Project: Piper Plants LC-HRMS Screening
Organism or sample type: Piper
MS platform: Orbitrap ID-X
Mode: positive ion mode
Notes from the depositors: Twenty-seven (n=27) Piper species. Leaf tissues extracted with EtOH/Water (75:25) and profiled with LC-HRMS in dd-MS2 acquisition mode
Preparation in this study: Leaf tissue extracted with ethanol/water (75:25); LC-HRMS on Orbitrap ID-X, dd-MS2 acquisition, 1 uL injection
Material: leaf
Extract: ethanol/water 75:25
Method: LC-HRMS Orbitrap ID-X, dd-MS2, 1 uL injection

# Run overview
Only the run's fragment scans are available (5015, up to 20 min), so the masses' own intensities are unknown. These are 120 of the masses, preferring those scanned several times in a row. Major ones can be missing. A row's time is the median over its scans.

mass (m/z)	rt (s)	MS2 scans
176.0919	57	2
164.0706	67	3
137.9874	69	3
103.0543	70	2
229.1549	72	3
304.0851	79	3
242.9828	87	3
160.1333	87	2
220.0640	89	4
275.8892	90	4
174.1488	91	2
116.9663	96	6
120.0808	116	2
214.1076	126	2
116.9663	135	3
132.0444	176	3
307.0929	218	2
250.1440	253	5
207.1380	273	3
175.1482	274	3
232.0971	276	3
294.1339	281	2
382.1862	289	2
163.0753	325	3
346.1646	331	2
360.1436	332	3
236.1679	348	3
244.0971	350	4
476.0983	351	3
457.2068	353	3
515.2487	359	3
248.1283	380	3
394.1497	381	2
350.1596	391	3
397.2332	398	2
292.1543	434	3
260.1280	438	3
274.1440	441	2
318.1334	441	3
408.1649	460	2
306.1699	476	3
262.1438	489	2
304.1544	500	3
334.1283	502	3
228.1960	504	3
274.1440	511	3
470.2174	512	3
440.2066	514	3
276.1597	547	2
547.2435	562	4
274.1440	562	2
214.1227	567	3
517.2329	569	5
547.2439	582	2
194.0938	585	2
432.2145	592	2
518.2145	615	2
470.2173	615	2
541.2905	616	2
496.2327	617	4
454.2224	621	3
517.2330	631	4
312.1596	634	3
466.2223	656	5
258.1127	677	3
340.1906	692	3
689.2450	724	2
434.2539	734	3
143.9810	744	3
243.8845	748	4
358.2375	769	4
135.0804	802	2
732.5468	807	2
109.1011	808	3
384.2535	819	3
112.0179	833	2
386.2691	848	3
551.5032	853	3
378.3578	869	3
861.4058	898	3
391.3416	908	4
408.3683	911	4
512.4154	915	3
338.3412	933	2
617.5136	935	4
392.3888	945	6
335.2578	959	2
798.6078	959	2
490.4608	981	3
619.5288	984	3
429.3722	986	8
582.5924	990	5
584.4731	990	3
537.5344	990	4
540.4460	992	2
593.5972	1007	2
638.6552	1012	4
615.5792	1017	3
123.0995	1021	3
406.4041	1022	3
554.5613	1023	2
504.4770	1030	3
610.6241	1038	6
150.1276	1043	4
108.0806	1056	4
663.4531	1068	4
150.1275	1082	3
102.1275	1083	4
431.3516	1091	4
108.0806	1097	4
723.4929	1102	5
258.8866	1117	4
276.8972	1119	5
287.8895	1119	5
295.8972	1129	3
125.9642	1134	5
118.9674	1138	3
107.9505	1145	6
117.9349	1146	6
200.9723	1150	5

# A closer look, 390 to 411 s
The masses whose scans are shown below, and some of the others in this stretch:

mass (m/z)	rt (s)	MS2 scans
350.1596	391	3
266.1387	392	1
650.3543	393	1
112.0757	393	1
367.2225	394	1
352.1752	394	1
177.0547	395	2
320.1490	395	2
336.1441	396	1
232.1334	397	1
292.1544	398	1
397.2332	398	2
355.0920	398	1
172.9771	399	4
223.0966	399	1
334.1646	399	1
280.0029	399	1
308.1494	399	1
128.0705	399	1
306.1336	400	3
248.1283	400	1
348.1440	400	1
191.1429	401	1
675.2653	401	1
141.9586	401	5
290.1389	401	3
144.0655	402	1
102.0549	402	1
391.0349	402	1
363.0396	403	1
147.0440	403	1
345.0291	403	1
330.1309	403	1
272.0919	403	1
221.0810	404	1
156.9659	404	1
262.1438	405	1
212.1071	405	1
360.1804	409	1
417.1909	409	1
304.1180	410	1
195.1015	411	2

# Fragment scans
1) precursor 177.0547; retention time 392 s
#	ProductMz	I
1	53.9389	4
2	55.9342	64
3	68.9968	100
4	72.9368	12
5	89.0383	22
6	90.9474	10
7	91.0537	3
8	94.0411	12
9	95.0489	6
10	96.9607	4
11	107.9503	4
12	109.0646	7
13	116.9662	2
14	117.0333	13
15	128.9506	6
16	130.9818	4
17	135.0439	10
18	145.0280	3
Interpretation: C10H9O3+; most likely C10H8O3 as [M+H]+. No structure assigned.
Annotated peaks:
  135.0439: C8H7O2+
  117.0333: C8H5O+
  95.0489: C6H7O+
  94.0411: C6H6O+•
  89.0383: C7H5+
  68.9968: C3HO2+

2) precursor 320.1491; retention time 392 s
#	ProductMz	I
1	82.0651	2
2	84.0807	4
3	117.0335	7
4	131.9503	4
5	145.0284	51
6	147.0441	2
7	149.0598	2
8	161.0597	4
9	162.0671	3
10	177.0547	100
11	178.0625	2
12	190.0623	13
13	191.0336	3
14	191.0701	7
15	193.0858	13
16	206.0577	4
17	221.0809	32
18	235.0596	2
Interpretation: The ion is C17H22NO5+.
Annotated peaks:
  221.0809: C12H13O4+
  193.0858: C11H13O3+
  191.0701: C11H11O3+
  190.0623: C11H10O3+•
  177.0547: C10H9O3+
  145.0284: C9H5O2+
  117.0335: C8H5O+
  84.0807: C5H10N+

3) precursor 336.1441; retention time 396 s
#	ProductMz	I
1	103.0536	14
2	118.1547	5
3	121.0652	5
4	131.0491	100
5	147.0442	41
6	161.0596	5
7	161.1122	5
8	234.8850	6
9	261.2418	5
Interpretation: The ion is C17H22NO6+.
Chance of each structure for C17H18O6 [M+NH4]+:
  COc1ccc2ccc(=O)oc2c1C(OC(C)=O)C(=O)C(C)C (0.34)
  other (0.66)
Annotated peaks:
  161.0596: C10H9O2+
  147.0442: C9H7O2+
  131.0491: C9H7O+
  121.0652: C8H9O+
  103.0536: C8H7+

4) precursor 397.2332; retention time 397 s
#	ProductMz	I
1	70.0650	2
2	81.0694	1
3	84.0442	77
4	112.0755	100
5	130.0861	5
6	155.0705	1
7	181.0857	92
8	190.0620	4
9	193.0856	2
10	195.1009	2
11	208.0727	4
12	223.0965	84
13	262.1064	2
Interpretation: Best ion formula, uncertain: C20H33N2O6+.
Annotated peaks:
  223.0965: C12H15O4+
  181.0857: C10H13O3+
  130.0861: C6H12NO2+
  112.0755: C6H10NO+
  84.0442: C4H6NO+

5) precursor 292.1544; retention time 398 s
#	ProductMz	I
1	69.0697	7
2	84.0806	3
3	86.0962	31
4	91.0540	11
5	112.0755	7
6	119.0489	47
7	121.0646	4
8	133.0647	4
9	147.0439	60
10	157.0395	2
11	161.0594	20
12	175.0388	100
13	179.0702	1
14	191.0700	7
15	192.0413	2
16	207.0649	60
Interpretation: The ion is C16H22NO4+. Class: Cinnamic acids and derivatives.
Annotated peaks:
  207.0649: C11H11O4+
  191.0700: C11H11O3+
  175.0388: C10H7O3+
  161.0594: C10H9O2+
  147.0439: C9H7O2+
  133.0647: C9H9O+
  119.0489: C8H7O+
  112.0755: C6H10NO+
  91.0540: C7H7+
  86.0962: C5H12N+
  69.0697: C5H9+

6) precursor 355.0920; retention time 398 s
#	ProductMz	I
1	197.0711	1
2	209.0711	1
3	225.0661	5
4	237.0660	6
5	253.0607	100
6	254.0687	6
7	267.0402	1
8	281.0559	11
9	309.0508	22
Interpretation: Neutral losses: C2H6O to 309.0508. Formula candidates: C18H15N2O6+ 0.47.

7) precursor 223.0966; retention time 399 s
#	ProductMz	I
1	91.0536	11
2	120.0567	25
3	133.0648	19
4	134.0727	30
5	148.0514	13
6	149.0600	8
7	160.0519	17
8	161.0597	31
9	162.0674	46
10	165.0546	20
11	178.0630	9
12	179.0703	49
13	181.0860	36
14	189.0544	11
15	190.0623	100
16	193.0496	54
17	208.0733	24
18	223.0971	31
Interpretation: The ion is C12H15O4+. Class: Indanes.
Annotated peaks:
  223.0971: C12H15O4+ precursor
  208.0733: C11H12O4+•
  193.0496: C10H9O4+
  190.0623: C11H10O3+•
  189.0544: C11H9O3+
  181.0860: C10H13O3+
  179.0703: C10H11O3+
  165.0546: C9H9O3+
  162.0674: C10H10O2+•
  161.0597: C10H9O2+
  160.0519: C10H8O2+•
  149.0600: C9H9O2+
  148.0514: C9H8O2+•
  134.0727: C9H10O+•
  133.0648: C9H9O+
  120.0567: C8H8O+•
  91.0536: C7H7+

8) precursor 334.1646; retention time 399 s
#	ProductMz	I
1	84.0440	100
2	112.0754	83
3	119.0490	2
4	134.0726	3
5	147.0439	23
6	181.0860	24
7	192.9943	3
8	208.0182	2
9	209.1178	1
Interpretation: Best ion formula, uncertain: C18H24NO5+.
Annotated peaks:
  181.0860: C10H13O3+
  147.0439: C9H7O2+
  112.0754: C6H10NO+
  84.0440: C4H6NO+

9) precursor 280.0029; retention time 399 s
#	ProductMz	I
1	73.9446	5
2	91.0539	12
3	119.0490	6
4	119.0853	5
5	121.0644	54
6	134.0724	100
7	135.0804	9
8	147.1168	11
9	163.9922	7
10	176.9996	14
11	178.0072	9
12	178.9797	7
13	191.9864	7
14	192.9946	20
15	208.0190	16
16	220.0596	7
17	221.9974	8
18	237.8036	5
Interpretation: Unassigned.

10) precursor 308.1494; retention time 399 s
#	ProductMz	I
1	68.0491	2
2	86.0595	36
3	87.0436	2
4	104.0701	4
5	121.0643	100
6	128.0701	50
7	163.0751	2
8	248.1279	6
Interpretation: The ion is C16H22NO5+. Class: Phenol ethers.
Annotated peaks:
  248.1279: C14H18NO3+
  128.0701: C6H10NO2+
  121.0643: C8H9O+
  86.0595: C4H8NO+

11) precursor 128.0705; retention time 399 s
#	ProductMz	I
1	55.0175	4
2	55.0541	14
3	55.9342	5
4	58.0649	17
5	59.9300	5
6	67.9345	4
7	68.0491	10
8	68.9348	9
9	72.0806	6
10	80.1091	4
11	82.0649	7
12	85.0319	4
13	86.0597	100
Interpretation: C6H10NO2+; most likely C6H9NO2 as [M+H]+. No structure assigned.
Annotated peaks:
  86.0597: C4H8NO+
  82.0649: C5H8N+
  72.0806: C4H10N+
  68.0491: C4H6N+
  58.0649: C3H8N+
  55.0541: C4H7+

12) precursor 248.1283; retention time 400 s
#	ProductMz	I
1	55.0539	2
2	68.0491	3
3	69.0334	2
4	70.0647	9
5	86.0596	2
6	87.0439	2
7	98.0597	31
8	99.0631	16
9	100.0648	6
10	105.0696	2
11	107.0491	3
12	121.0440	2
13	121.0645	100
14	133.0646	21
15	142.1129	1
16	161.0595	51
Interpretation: C14H18NO3+; most likely C14H17NO3 as [M+H]+. No structure assigned.
Annotated peaks:
  161.0595: C10H9O2+
  133.0646: C9H9O+
  121.0645: C8H9O+
  98.0597: C5H8NO+
  70.0647: C4H8N+

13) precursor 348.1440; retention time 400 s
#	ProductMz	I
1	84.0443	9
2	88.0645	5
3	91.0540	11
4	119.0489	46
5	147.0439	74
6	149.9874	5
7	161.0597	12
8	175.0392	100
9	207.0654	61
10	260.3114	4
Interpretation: The ion is C18H22NO6+. Class: Cinnamic acids and derivatives.
Annotated peaks:
  207.0654: C11H11O4+
  175.0392: C10H7O3+
  161.0597: C10H9O2+
  147.0439: C9H7O2+
  119.0489: C8H7O+
  91.0540: C7H7+
  84.0443: C4H6NO+

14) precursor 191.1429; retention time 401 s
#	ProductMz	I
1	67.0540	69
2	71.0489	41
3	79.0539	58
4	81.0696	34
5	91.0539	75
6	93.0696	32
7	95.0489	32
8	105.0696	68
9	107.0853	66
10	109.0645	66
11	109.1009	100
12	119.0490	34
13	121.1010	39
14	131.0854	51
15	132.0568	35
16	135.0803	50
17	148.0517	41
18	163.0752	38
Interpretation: The ion is C13H19O+.
Chance of each structure for C13H18O [M+H]+:
  4-(2,6,6-trimethylcyclohex-2-en-1-ylidene)but-3-en-2-one, CC(=O)C=C=C1C(C)=CCCC1(C)C (0.23)
  4-(6,6-dimethyl-2-bicyclo[3.1.1]hept-2-enyl)but-3-en-2-one, CC(=O)C=CC1=CCC2CC1C2(C)C (0.15)
  other (0.62)
Annotated peaks:
  135.0803: C9H11O+
  131.0854: C10H11+
  121.1010: C9H13+
  119.0490: C8H7O+
  109.1009: C8H13+
  109.0645: C7H9O+
  107.0853: C8H11+
  105.0696: C8H9+
  95.0489: C6H7O+
  93.0696: C7H9+
  91.0539: C7H7+
  81.0696: C6H9+
  79.0539: C6H7+
  71.0489: C4H7O+
  67.0540: C5H7+

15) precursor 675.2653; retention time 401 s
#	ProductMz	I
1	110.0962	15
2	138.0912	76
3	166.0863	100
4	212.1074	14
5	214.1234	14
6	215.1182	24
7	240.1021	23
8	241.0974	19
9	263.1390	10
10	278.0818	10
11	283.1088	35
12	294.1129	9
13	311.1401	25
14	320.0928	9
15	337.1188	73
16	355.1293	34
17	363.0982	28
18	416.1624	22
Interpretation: Best ion formula, uncertain: C35H39N4O10+. Class: Tetrapyrroles and derivatives.
Annotated peaks:
  363.0982: C20H15N2O5+
  355.1293: C19H19N2O5+
  337.1188: C19H17N2O4+
  311.1401: C21H17N3+•
  294.1129: C18H16NO3+
  283.1088: C19H13N3+•
  263.1390: C14H19N2O3+
  241.0974: C14H13N2O2+
  240.1021: C15H14NO2+
  215.1182: C13H15N2O+
  212.1074: C14H14NO+
  166.0863: C9H12NO2+
  138.0912: C8H12NO+
  110.0962: C7H12N+

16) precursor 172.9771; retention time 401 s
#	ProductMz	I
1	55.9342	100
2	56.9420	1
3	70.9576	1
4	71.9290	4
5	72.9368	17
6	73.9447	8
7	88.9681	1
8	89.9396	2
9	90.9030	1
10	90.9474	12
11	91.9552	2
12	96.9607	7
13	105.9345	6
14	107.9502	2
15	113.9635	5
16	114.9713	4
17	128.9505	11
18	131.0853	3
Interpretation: Reads as inorganic or metal-containing ion.

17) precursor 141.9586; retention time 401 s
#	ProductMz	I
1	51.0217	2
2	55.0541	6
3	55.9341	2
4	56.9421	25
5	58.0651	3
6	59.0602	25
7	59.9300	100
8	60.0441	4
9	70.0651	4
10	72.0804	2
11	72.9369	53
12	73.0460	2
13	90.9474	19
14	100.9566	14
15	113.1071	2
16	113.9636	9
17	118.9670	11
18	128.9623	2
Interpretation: Reads as inorganic or metal-containing ion.

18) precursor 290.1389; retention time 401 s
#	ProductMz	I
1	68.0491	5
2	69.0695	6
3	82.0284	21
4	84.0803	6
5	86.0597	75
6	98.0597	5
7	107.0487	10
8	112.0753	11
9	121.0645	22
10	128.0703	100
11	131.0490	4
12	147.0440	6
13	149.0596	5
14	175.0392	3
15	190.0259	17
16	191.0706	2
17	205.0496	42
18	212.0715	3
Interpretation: C16H20NO4+; most likely C16H19NO4 as [M+H]+. No structure assigned.
Chance of each structure for C16H19NO4 [M+H]+:
  COc1cc2c(cc1C=CC(=O)N1CCCCC1)OCO2 (0.20)
  COc1cc(C=CC(=O)N2CCCCC2)cc2c1OCO2 (0.06)
  other (0.74)
Annotated peaks:
  205.0496: C11H9O4+
  190.0259: C10H6O4+•
  149.0596: C9H9O2+
  147.0440: C9H7O2+
  131.0490: C9H7O+
  128.0703: C6H10NO2+
  121.0645: C8H9O+
  112.0753: C6H10NO+
  107.0487: C7H7O+
  98.0597: C5H8NO+
  86.0597: C4H8NO+
  84.0803: C5H10N+
  82.0284: C4H4NO+
  69.0695: C5H9+
  68.0491: C4H6N+

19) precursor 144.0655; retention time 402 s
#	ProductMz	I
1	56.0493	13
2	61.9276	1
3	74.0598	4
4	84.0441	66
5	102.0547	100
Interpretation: C6H10NO3+; most likely C6H9NO3 as [M+H]+. No structure assigned.
Annotated peaks:
  102.0547: C4H8NO2+
  84.0441: C4H6NO+
  56.0493: C3H6N+

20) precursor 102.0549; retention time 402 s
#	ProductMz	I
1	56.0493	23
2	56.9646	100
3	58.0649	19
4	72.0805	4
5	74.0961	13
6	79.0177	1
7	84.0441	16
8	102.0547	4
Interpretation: C4H8NO2+; most likely C4H7NO2 as [M+H]+. No structure assigned. Some main peaks are unassigned, so the spectrum may be mixed.

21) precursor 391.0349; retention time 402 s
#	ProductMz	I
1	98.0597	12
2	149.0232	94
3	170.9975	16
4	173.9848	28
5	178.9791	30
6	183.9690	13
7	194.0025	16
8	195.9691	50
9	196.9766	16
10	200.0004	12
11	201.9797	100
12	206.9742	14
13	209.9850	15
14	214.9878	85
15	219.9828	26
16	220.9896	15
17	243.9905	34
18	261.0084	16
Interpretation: Low-mass fragments fit 98.0597 C5H8NO+. Formula candidates: C15H11N4O7S+ 0.22.

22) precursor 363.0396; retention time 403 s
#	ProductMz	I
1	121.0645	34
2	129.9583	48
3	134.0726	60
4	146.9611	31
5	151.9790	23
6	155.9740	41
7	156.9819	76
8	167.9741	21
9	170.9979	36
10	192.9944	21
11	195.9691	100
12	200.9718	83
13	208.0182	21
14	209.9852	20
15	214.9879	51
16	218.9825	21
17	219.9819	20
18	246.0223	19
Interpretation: Low-mass fragments fit 121.0645 C8H9O+. Formula candidates: C14H11N4O6S+ 0.47.

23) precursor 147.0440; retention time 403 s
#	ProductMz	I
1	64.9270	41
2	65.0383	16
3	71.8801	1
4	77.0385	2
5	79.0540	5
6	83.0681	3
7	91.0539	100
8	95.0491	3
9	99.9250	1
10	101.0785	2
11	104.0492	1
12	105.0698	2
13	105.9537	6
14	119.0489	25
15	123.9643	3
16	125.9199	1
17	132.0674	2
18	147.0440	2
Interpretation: The ion is C9H7O2+. Possibly formed in the source.
Annotated peaks:
  147.0440: C9H7O2+ precursor
  119.0489: C8H7O+
  91.0539: C7H7+
  65.0383: C5H5+

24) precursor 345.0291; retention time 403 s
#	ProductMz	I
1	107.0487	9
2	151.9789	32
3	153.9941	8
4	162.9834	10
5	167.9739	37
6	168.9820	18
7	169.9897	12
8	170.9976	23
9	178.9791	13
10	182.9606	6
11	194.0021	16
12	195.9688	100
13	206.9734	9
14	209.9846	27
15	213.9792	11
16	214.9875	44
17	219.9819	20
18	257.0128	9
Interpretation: Reads as inorganic or metal-containing ion.

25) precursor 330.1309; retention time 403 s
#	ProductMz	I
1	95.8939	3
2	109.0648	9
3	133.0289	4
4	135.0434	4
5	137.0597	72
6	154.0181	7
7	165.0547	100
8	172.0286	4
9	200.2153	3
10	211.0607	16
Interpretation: Best ion formula, uncertain: C16H21NNaO5+.
Annotated peaks:
  211.0607: C10H11O5+
  165.0547: C9H9O3+
  137.0597: C8H9O2+
  109.0648: C7H9O+

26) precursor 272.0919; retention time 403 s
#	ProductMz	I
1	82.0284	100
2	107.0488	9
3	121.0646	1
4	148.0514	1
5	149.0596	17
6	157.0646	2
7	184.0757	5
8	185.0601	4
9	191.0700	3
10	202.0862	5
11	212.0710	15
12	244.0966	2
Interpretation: The ion is C15H14NO4+.
Annotated peaks:
  212.0710: C13H10NO2+
  202.0862: C12H12NO2+
  185.0601: C12H9O2+
  184.0757: C12H10NO+
  149.0596: C9H9O2+
  107.0488: C7H7O+
  82.0284: C4H4NO+

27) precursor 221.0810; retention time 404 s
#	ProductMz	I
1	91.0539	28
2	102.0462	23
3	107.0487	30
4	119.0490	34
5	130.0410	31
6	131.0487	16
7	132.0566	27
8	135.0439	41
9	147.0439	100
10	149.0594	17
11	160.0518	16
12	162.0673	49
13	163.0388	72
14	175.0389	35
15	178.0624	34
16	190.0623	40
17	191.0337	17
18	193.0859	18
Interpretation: C12H14O5, seen as [M+H-H2O]+. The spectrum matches 3,4,5-Trimethoxycinnamic acid, COc1cc(C=CC(=O)O)cc(OC)c1OC (MSI level 2). (Cinnamic acids and derivatives).
Annotated peaks:
  193.0859: C11H13O3+
  191.0337: C10H7O4+
  190.0623: C11H10O3+•
  178.0624: C10H10O3+•
  175.0389: C10H7O3+
  163.0388: C9H7O3+ caffeoyl acylium
  162.0673: C10H10O2+•
  160.0518: C10H8O2+•
  149.0594: C9H9O2+
  147.0439: C9H7O2+ coumaroyl acylium
  135.0439: C8H7O2+
  132.0566: C9H8O+•
  131.0487: C9H7O+
  130.0410: C9H6O+•
  119.0490: C8H7O+
  107.0487: C7H7O+
  102.0462: C8H6+•
  91.0539: C7H7+ benzyl/tropylium

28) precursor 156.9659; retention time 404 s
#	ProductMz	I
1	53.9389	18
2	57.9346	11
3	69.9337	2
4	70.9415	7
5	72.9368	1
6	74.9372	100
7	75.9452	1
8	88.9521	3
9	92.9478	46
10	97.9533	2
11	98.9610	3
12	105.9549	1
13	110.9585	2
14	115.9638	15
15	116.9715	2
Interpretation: Reads as inorganic or metal-containing ion.

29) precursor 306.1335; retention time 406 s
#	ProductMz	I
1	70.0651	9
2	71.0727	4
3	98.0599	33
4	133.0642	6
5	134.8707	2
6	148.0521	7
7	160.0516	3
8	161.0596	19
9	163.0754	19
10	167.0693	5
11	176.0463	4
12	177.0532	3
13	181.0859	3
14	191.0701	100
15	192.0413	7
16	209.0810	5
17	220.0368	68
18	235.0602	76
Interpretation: C16H20NO5+; most likely C16H19NO5 as [M+H]+. No structure assigned.
Chance of each structure for C16H19NO5 [M+H]+:
  COc1c(C(=O)C=CN(C)C)c(OC)c2ccoc2c1OC (0.07)
  COc1c(C=CC(=O)N2CCCC2)cc2c(c1OC)OCO2 (0.06)
  COc1cc(C=CC(=O)N2CCCC2)c(OC)c2c1OCO2 (0.03)
  other (0.84)
Annotated peaks:
  235.0602: C12H11O5+
  220.0368: C11H8O5+•
  209.0810: C11H13O4+
  191.0701: C11H11O3+
  167.0693: C9H11O3+
  163.0754: C10H11O2+
  161.0596: C10H9O2+
  133.0642: C9H9O+
  98.0599: C5H8NO+
  70.0651: C4H8N+

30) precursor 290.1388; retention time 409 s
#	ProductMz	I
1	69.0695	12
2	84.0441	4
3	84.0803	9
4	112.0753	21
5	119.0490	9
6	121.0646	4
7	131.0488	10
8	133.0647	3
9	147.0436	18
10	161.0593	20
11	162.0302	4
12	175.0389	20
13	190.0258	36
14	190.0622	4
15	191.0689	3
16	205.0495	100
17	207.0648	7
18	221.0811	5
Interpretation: The ion is C16H20NO4+.
Annotated peaks:
  221.0811: C12H13O4+
  207.0648: C11H11O4+
  205.0495: C11H9O4+
  190.0258: C10H6O4+•
  175.0389: C10H7O3+
  161.0593: C10H9O2+
  147.0436: C9H7O2+
  131.0488: C9H7O+
  119.0490: C8H7O+
  112.0753: C6H10NO+
  84.0803: C5H10N+
  84.0441: C4H6NO+
  69.0695: C5H9+

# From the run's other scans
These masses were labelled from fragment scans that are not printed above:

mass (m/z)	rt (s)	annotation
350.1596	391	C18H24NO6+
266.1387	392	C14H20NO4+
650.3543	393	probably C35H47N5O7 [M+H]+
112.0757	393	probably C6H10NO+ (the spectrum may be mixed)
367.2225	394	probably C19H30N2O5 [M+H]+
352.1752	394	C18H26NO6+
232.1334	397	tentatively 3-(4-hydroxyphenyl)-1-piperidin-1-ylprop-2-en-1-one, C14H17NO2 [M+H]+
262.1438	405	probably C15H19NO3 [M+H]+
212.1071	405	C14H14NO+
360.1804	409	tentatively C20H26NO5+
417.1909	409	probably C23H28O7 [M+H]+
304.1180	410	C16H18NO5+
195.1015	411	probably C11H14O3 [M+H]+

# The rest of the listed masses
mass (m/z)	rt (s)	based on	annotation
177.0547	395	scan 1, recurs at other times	probably C10H8O3 [M+H]+ (perhaps background, or a peak's tail)
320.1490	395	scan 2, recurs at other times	C17H22NO5+ (perhaps background, or a peak's tail)
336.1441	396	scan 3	C17H22NO6+
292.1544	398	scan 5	C16H22NO4+
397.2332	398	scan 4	tentatively C20H33N2O6+
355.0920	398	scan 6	not assigned
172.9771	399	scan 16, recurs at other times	probably an inorganic or metal-containing ion (perhaps background, or a peak's tail)
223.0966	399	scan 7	C12H15O4+
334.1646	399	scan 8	tentatively C18H24NO5+
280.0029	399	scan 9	not assigned
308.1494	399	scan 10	C16H22NO5+
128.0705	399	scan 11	probably C6H9NO2 [M+H]+
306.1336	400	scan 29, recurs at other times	probably C16H19NO5 [M+H]+ (perhaps background, or a peak's tail)
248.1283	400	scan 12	probably C14H17NO3 [M+H]+
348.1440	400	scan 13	C18H22NO6+
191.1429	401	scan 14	C13H19O+
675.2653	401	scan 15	tentatively C35H39N4O10+
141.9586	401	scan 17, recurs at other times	probably an inorganic or metal-containing ion (perhaps background, or a peak's tail)
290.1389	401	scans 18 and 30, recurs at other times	probably C16H19NO4 [M+H]+ (perhaps background, or a peak's tail)
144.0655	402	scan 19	probably C6H9NO3 [M+H]+
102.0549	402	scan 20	probably C4H7NO2 [M+H]+ (the spectrum may be mixed)
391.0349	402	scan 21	not assigned
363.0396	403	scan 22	not assigned
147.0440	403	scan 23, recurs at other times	C9H7O2+ (perhaps background, or a peak's tail)
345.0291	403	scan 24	probably an inorganic or metal-containing ion
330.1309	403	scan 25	tentatively C16H21NNaO5+
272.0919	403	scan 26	C15H14NO4+
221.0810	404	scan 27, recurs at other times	putatively 3,4,5-Trimethoxycinnamic acid, C12H14O5 [M+H-H2O]+ (perhaps background, or a peak's tail)
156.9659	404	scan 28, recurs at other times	probably an inorganic or metal-containing ion (perhaps background, or a peak's tail)